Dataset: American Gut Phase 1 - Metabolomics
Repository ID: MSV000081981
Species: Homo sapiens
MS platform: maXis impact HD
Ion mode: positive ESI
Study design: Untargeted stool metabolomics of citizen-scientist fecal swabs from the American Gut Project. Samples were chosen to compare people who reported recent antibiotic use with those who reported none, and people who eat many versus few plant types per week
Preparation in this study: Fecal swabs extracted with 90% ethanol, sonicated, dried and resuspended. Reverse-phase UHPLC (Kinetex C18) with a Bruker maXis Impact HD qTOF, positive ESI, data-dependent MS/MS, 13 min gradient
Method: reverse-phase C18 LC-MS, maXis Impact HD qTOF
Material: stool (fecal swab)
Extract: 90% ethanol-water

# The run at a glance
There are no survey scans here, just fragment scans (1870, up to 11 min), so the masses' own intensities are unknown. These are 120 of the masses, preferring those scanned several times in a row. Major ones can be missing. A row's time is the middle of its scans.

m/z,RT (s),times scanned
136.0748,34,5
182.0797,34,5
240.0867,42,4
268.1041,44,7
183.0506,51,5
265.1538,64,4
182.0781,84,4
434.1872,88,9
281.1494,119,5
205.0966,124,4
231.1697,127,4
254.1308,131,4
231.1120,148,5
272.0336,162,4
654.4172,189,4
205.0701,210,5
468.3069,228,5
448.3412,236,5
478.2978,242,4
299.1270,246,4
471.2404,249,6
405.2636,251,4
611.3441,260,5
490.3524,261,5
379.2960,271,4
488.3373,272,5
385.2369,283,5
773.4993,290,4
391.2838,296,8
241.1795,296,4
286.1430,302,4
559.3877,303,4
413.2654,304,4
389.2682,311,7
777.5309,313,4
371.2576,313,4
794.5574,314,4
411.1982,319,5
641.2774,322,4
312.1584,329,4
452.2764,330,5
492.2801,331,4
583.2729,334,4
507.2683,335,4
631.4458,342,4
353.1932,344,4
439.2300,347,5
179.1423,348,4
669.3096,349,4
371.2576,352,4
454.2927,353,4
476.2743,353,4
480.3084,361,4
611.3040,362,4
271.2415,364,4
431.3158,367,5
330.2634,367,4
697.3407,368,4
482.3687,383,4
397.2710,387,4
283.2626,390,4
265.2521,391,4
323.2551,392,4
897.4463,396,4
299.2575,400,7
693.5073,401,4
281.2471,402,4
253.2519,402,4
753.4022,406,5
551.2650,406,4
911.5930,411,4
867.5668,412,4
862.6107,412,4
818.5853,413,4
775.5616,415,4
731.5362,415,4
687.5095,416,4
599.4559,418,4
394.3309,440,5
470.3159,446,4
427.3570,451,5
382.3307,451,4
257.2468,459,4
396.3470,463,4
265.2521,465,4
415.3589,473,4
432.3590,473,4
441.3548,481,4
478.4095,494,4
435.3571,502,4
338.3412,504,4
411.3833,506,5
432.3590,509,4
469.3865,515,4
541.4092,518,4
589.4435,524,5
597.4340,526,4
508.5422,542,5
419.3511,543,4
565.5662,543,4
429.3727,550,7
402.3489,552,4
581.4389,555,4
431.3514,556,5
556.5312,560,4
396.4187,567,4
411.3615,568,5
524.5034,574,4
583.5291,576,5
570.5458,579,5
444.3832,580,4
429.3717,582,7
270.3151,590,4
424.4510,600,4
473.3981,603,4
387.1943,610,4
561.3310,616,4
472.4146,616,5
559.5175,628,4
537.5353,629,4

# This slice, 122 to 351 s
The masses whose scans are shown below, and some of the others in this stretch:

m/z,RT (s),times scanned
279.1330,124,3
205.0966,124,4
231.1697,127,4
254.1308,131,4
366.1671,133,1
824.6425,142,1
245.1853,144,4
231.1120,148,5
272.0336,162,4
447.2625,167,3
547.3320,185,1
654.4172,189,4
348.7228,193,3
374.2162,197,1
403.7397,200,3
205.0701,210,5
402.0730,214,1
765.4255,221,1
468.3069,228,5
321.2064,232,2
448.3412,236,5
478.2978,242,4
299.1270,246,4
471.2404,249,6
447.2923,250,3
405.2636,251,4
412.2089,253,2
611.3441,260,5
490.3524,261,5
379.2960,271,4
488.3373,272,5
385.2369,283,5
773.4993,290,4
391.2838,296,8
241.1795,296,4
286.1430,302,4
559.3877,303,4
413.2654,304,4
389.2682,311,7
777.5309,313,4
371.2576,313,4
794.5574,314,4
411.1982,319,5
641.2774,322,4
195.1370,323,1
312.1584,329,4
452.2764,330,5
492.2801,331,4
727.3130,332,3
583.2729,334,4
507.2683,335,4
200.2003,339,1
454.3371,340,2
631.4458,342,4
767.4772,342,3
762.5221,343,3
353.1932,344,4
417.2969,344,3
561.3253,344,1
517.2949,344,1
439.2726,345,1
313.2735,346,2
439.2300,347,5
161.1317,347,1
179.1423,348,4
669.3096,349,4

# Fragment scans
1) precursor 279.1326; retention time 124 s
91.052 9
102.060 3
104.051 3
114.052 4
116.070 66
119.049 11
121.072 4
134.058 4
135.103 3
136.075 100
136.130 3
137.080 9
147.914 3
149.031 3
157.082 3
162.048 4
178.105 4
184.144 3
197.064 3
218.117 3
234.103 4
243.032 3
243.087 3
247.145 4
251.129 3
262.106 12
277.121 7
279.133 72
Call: Formula C14H18N2O4, ion [M+H]+. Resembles tyrosyl-proline (N1(C(=O)C(N)Cc2ccc(O)cc2)CCCC1C(=O)O) but not peak for peak; possibly an isomer. (Organic acids and derivatives > Carboxylic acids and derivatives).
Peaks:
  116.070 C5H10NO2+ (C9H9NO2 lost)
  119.049 C8H7O+ (C6H12N2O3 lost)
  136.075 C8H10NO+ (C6H9NO3 lost)
  262.106 C14H16NO4+ (NH3 lost)
  279.133 C14H19N2O4+ precursor

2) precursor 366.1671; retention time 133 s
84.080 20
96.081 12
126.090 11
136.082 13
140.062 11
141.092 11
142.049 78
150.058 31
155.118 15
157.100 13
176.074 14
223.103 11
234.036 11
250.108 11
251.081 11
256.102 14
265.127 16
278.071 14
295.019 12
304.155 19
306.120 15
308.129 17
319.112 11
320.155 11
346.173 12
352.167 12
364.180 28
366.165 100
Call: Small ions: 157.100 C12H13+, 142.049 C6H8NO3+, 96.081 C6H10N+, 84.080 C5H10N+.

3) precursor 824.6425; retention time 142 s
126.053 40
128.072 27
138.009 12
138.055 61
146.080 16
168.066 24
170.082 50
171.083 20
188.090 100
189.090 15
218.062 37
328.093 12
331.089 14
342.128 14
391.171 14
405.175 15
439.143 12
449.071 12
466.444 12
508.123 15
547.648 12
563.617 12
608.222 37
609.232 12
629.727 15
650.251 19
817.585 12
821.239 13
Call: Small ions: 146.080 C6H12NO3+, 138.055 C7H8NO2+.

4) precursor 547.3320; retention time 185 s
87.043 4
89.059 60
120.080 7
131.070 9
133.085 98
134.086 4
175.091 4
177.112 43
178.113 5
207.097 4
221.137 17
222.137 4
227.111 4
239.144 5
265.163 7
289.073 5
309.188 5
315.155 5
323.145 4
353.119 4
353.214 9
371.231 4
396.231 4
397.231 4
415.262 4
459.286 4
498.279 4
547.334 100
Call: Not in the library, but it fragments like decaethylene glycol (OCCOCCOCCOCCOCCOCCOCCOCCOCCOCCO) offset by +88.0524 = +C4H8O2. So [M+H]+ of C24H50O13. The scaffold is a hypothesis.
Peaks:
  87.043 C4H7O2+
  89.059 C4H9O2+
  131.070 C6H11O3+
  133.085 C6H13O3+
  177.112 C8H17O4+
  221.137 C10H21O5+
  265.163 C12H25O6+
  309.188 C14H29O7+
  353.214 C16H33O8+ (C8H18O5 lost)
  547.334 C24H51O13+ precursor

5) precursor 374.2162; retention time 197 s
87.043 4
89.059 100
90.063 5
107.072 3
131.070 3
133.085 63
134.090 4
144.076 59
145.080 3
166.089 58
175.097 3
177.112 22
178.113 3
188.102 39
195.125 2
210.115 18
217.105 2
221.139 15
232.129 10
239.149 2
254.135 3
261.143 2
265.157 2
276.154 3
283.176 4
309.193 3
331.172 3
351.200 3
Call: Tentative formulas, best first: C18H32NO7+, score 0.41. Small ions: 89.059 C4H9O2+.

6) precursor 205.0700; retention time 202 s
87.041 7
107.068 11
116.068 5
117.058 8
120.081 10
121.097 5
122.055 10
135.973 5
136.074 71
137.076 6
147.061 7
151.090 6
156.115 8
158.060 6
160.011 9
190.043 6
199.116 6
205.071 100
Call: Losses from the precursor: C2H7N to 160.011.

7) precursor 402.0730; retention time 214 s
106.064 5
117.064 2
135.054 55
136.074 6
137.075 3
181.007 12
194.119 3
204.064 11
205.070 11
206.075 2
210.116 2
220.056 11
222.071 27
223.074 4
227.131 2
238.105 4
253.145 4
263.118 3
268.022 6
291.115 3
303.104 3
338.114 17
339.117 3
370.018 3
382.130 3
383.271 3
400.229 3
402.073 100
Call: Tentatively Cc1c(OCC(F)(F)F)ccnc1CS(=O)(=O)c1nc2ccc(O)cc2[nH]1 (C16H14F3N3O4S, [M+H]+). Likely class: Benzimidazoles.
Peaks:
  106.064 C7H8N+
  117.064 C4H9N2O2+
  136.074 C8H10NO+
  402.073 C16H15F3N3O4S+ precursor
Ranked candidates for C16H14F3N3O4S [M+H]+:
  Cc1c(OCC(F)(F)F)ccnc1CS(=O)(=O)c1nc2ccc(O)cc2[nH]1, p=0.68
  Cc1c(OCC(F)(F)F)cc[n+]([O-])c1CS(=O)(=O)c1nc2ccccc2[nH]1, p=0.04
  not listed, p=0.28

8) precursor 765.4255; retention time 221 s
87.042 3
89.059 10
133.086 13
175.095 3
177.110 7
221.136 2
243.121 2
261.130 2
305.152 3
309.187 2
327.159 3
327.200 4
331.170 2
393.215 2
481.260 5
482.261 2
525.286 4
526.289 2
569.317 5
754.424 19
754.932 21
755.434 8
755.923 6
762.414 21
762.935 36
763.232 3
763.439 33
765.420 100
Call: Small ions: 133.086 C6H13O3+, 89.059 C4H9O2+.

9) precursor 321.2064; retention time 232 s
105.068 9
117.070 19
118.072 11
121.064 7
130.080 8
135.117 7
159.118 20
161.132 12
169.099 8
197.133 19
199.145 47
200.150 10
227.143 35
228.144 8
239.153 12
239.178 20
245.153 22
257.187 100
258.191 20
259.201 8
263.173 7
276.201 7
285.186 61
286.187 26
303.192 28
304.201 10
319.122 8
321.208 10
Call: Ion formula C19H29O4+; adduct and structure open. Another ion of the same compound would help confirm this.
Peaks:
  105.068 C8H9+
  117.070 C9H9+
  121.064 C8H9O+
  135.117 C10H15+ (C9H14O4 lost)
  161.132 C12H17+ (C7H12O4 lost)
  169.099 C13H13+
  227.143 C16H19O+
  239.178 C18H23+
  245.153 C16H21O2+ (C3H8O2 lost)
  257.187 C18H25O+ (CH2O2 + H2O lost)
  303.192 C19H27O3+ (H2O lost)
  321.208 C19H29O4+ precursor

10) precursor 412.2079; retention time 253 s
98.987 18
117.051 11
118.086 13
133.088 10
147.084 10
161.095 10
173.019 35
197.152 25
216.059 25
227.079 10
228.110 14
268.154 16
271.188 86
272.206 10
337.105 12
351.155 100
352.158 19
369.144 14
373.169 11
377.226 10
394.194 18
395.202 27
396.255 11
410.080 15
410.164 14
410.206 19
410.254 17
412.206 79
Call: Tentative formulas, best first: C19H30N3O7+, score 0.20. Losses from the precursor: H2O to 394.194, C2H8NO4P to 271.188. Small ions: 118.086 C5H12NO2+.

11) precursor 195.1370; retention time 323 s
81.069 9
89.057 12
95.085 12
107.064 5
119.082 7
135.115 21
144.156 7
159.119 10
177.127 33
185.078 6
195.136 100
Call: Ion formula C12H19O2+; adduct and structure open.
Peaks:
  81.069 C6H9+ (C6H10O2 lost)
  95.085 C7H11+ (C5H8O2 lost)
  135.115 C10H15+ (C2H4O2 lost)
  177.127 C12H17O+ (H2O lost)
  195.136 C12H19O2+ precursor
Ranked candidates for C12H18O2 [M+H]+:
  CC12CCC(CC1=O)C1(CCCC1)O2, p=0.06
  Cucujolide IX, O=C1CC=CCC=CCCCCCO1, p=0.04
  not listed, p=0.90

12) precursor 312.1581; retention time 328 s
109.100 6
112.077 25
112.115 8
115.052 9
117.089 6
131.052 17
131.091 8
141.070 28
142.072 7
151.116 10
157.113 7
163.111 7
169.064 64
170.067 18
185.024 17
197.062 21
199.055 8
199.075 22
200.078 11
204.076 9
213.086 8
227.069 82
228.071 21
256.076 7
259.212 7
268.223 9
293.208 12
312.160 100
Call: Ion formula C19H22NO3+; adduct and structure open. Likely class: Benzodioxoles.
Peaks:
  109.100 C8H13+
  117.089 C6H13O2+ (C13H9NO lost)
  141.070 C11H9+ (C8H13NO3 lost)
  163.111 C11H15O+ (C8H7NO2 lost)
  169.064 C12H9O+ (C7H13NO2 lost)
  199.075 C13H11O2+ (C6H11NO lost)
  204.076 C12H12O3+•
  227.069 C14H11O3+ (C5H11N lost)
  312.160 C19H22NO3+ precursor

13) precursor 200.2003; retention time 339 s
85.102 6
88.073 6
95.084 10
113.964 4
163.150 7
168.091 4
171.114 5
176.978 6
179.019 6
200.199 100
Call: Ion formula C12H26NO+; adduct and structure open.

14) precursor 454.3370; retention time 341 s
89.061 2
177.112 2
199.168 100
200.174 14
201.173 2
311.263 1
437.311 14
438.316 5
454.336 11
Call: [M+NH4]+ of C22H44O8, probably CCCCCCCCCC(=O)OCCOCCOCCOCCOCCOCCO. Likely class: Fatty Acyls.
Peaks:
  199.168 C12H23O2+ (piece *CCOC(=O)CCCCCCCCC)
  437.311 C22H45O8+ (NH3 lost)
  454.336 C22H48NO8+ precursor
Ranked candidates for C22H44O8 [M+NH4]+:
  CCCCCCCCCC(=O)OCCOCCOCCOCCOCCOCCO, p=0.77
  not listed, p=0.23

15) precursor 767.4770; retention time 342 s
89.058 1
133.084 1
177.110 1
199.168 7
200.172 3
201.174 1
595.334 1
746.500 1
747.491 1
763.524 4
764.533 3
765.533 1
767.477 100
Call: Tentatively CCCCCCCCCC(=O)OCCOCCOCCOCCOCCOCCOCCOCCOCCOCCOCCOCCOCCO (C36H72O15, [M+Na]+).

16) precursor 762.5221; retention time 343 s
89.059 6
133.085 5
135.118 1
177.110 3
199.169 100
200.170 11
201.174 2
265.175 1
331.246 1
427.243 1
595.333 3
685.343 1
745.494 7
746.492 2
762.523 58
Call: Appears at about the same time as scan 15, and together they fit one molecule, C36H72O15, as [M+Na]+ there and [M+NH4]+ here. [M+NH4]+ of C36H72O15, probably CCCCCCCCCC(=O)OCCOCCOCCOCCOCCOCCOCCOCCOCCOCCOCCOCCOCCO. Likely class: Fatty Acyls.
Peaks:
  89.059 C4H9O2+ (piece *CCOCCO)
  133.085 C6H13O3+ (piece *CCOCCOCCO)
  199.169 C12H23O2+ (piece *CCOC(=O)CCCCCCCCC)
  745.494 C36H73O15+ (NH3 lost)
  762.523 C36H76NO15+ precursor
Ranked candidates for C36H72O15 [M+NH4]+:
  CCCCCCCCCC(=O)OCCOCCOCCOCCOCCOCCOCCOCCOCCOCCOCCOCCOCCO, p=0.73
  not listed, p=0.27

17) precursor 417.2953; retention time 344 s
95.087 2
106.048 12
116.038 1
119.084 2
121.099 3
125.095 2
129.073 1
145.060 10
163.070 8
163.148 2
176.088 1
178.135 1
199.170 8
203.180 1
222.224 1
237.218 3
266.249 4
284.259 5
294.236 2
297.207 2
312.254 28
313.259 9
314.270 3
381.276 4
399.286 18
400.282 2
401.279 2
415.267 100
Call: Ion formula probably C21H41N2O6+. This scan alone may not settle the call. Some main peaks are unassigned, so the spectrum may be mixed.

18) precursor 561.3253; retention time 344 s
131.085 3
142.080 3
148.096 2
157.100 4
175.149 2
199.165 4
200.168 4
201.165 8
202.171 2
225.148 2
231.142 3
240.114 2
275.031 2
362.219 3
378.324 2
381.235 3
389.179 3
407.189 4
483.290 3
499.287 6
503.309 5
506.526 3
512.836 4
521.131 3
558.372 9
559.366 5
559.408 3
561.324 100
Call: Ion formula C26H50NaO11+; adduct and structure open. This scan alone may not settle the call.

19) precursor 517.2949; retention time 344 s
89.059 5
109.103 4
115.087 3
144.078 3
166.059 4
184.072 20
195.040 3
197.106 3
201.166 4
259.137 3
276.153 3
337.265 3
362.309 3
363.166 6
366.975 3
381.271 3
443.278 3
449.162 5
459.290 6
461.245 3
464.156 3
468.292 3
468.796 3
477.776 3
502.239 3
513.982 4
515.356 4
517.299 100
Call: Small ions: 89.059 C4H9O2+.

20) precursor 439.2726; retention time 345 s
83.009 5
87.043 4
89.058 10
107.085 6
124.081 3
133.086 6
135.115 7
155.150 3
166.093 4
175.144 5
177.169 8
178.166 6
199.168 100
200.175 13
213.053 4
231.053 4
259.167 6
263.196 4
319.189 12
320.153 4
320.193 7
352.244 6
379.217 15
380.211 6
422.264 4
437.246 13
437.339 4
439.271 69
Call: Small ions: 107.085 C8H11+, 89.058 C4H9O2+.

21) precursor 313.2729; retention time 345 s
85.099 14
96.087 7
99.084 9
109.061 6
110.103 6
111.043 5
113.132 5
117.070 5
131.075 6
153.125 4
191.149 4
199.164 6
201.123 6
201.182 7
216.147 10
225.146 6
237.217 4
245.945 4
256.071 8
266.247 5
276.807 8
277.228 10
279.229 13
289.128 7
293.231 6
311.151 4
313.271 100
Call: Ion formula probably C19H37O3+. May be an in-source fragment.

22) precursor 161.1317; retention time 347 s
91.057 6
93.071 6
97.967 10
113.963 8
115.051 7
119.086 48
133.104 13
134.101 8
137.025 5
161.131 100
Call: Ion formula probably C12H17+.

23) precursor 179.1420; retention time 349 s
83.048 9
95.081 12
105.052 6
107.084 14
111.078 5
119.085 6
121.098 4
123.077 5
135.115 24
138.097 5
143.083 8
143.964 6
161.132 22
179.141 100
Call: Likely formula C12H18O ([M+H]+, ion C12H19O+).
Peaks:
  83.048 C5H7O+ (C7H12 lost)
  107.084 C8H11+ (C4H8O lost)
  119.085 C9H11+ (C3H8O lost)
  135.115 C10H15+ (C2H4O lost)
  161.132 C12H17+ (H2O lost)
  179.141 C12H19O+ precursor
Ranked candidates for C12H18O [M+H]+:
  2,6,6-trimethyl-5-prop-1-en-2-ylcyclohex-2-en-1-one, C=C(C)C1CC=C(C)C(=O)C1(C)C, p=0.05
  4a,8-dimethyl-2,3,4,5,6,7-hexahydronaphthalen-1-one, CC1=C2C(=O)CCCC2(C)CCC1, p=0.04
  Geijerone, C=CC1(C)CCC(=O)CC1C(=C)C, p=0.04
  not listed, p=0.87

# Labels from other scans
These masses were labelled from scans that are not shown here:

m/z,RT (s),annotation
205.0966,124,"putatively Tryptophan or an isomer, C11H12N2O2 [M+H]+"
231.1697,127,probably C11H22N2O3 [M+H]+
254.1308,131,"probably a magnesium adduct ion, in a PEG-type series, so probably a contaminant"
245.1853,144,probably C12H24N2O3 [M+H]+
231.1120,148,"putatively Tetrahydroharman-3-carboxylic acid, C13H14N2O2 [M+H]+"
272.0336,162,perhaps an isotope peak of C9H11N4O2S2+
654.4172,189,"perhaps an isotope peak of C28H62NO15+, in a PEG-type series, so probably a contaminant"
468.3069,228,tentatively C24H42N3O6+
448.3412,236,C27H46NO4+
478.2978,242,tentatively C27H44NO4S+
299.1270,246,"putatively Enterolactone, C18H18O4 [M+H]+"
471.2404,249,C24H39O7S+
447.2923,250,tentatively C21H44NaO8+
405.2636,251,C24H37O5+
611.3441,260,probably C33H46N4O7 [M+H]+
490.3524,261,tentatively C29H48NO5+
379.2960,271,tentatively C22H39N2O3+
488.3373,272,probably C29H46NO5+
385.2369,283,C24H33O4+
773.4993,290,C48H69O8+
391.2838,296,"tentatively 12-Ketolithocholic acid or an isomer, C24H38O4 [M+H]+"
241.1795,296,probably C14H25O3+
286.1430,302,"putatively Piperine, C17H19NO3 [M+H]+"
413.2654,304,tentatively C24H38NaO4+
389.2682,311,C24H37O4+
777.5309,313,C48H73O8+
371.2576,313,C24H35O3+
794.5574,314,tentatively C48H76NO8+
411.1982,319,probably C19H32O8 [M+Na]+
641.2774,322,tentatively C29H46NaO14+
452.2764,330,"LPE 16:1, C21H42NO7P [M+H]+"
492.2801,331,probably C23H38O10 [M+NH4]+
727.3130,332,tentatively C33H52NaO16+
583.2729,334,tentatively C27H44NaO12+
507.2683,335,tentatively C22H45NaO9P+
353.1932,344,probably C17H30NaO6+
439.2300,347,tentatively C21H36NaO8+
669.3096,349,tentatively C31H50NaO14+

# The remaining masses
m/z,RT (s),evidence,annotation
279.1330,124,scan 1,"tentatively tyrosyl-proline or an isomer, C14H18N2O4 [M+H]+"
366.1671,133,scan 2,unlabelled
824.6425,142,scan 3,unlabelled
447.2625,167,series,"likely an ethoxylated polymer, in a series 44.026 Da apart in neutral mass"
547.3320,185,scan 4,probably C24H50O13 [M+H]+
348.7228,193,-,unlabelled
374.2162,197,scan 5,unlabelled
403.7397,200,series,"likely an ethoxylated polymer, in a series 44.026 Da apart in neutral mass"
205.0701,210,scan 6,unlabelled
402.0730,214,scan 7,"tentatively Cc1c(OCC(F)(F)F)ccnc1CS(=O)(=O)c1nc2ccc(O)cc2[nH]1, C16H14F3N3O4S [M+H]+"
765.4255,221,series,"likely an ethoxylated polymer, in a series 44.026 Da apart in neutral mass"
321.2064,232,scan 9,probably C19H29O4+
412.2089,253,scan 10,unlabelled
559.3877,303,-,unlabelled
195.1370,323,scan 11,C12H19O2+
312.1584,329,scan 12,C19H22NO3+
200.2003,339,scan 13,probably C12H26NO+
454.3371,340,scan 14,"likely CCCCCCCCCC(=O)OCCOCCOCCOCCOCCOCCO, C22H44O8 [M+NH4]+, usually a lab contaminant"
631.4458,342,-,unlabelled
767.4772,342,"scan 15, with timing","probably [M+Na]+ of the molecule that gives 762.5221 (C36H72O15), usually a lab contaminant"
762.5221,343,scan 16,"likely CCCCCCCCCC(=O)OCCOCCOCCOCCOCCOCCOCCOCCOCCOCCOCCOCCOCCO, C36H72O15 [M+NH4]+, usually a lab contaminant"
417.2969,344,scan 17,tentatively C21H41N2O6+ (the spectrum may be mixed)
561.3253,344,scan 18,probably C26H50NaO11+
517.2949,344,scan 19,unlabelled
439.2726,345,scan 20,unlabelled
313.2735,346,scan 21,tentatively C19H37O3+
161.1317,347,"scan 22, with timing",probably [M+H-H2O]+ of the molecule that gives 179.1423 (C12H18O)
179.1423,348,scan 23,probably C12H18O [M+H]+

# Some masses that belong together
- At 343 s, 2 masses probably come from one molecule, likely CCCCCCCCCC(=O)OCCOCCOCCOCCOCCOCCOCCOCCOCCOCCOCCOCCOCCO (C36H72O15), usually a lab contaminant: 762.5221 [M+NH4]+ and 767.4772 [M+Na]+.
- At 348 s, 2 masses probably come from one molecule, C12H18O: 179.1423 [M+H]+ and 161.1317 [M+H-H2O]+.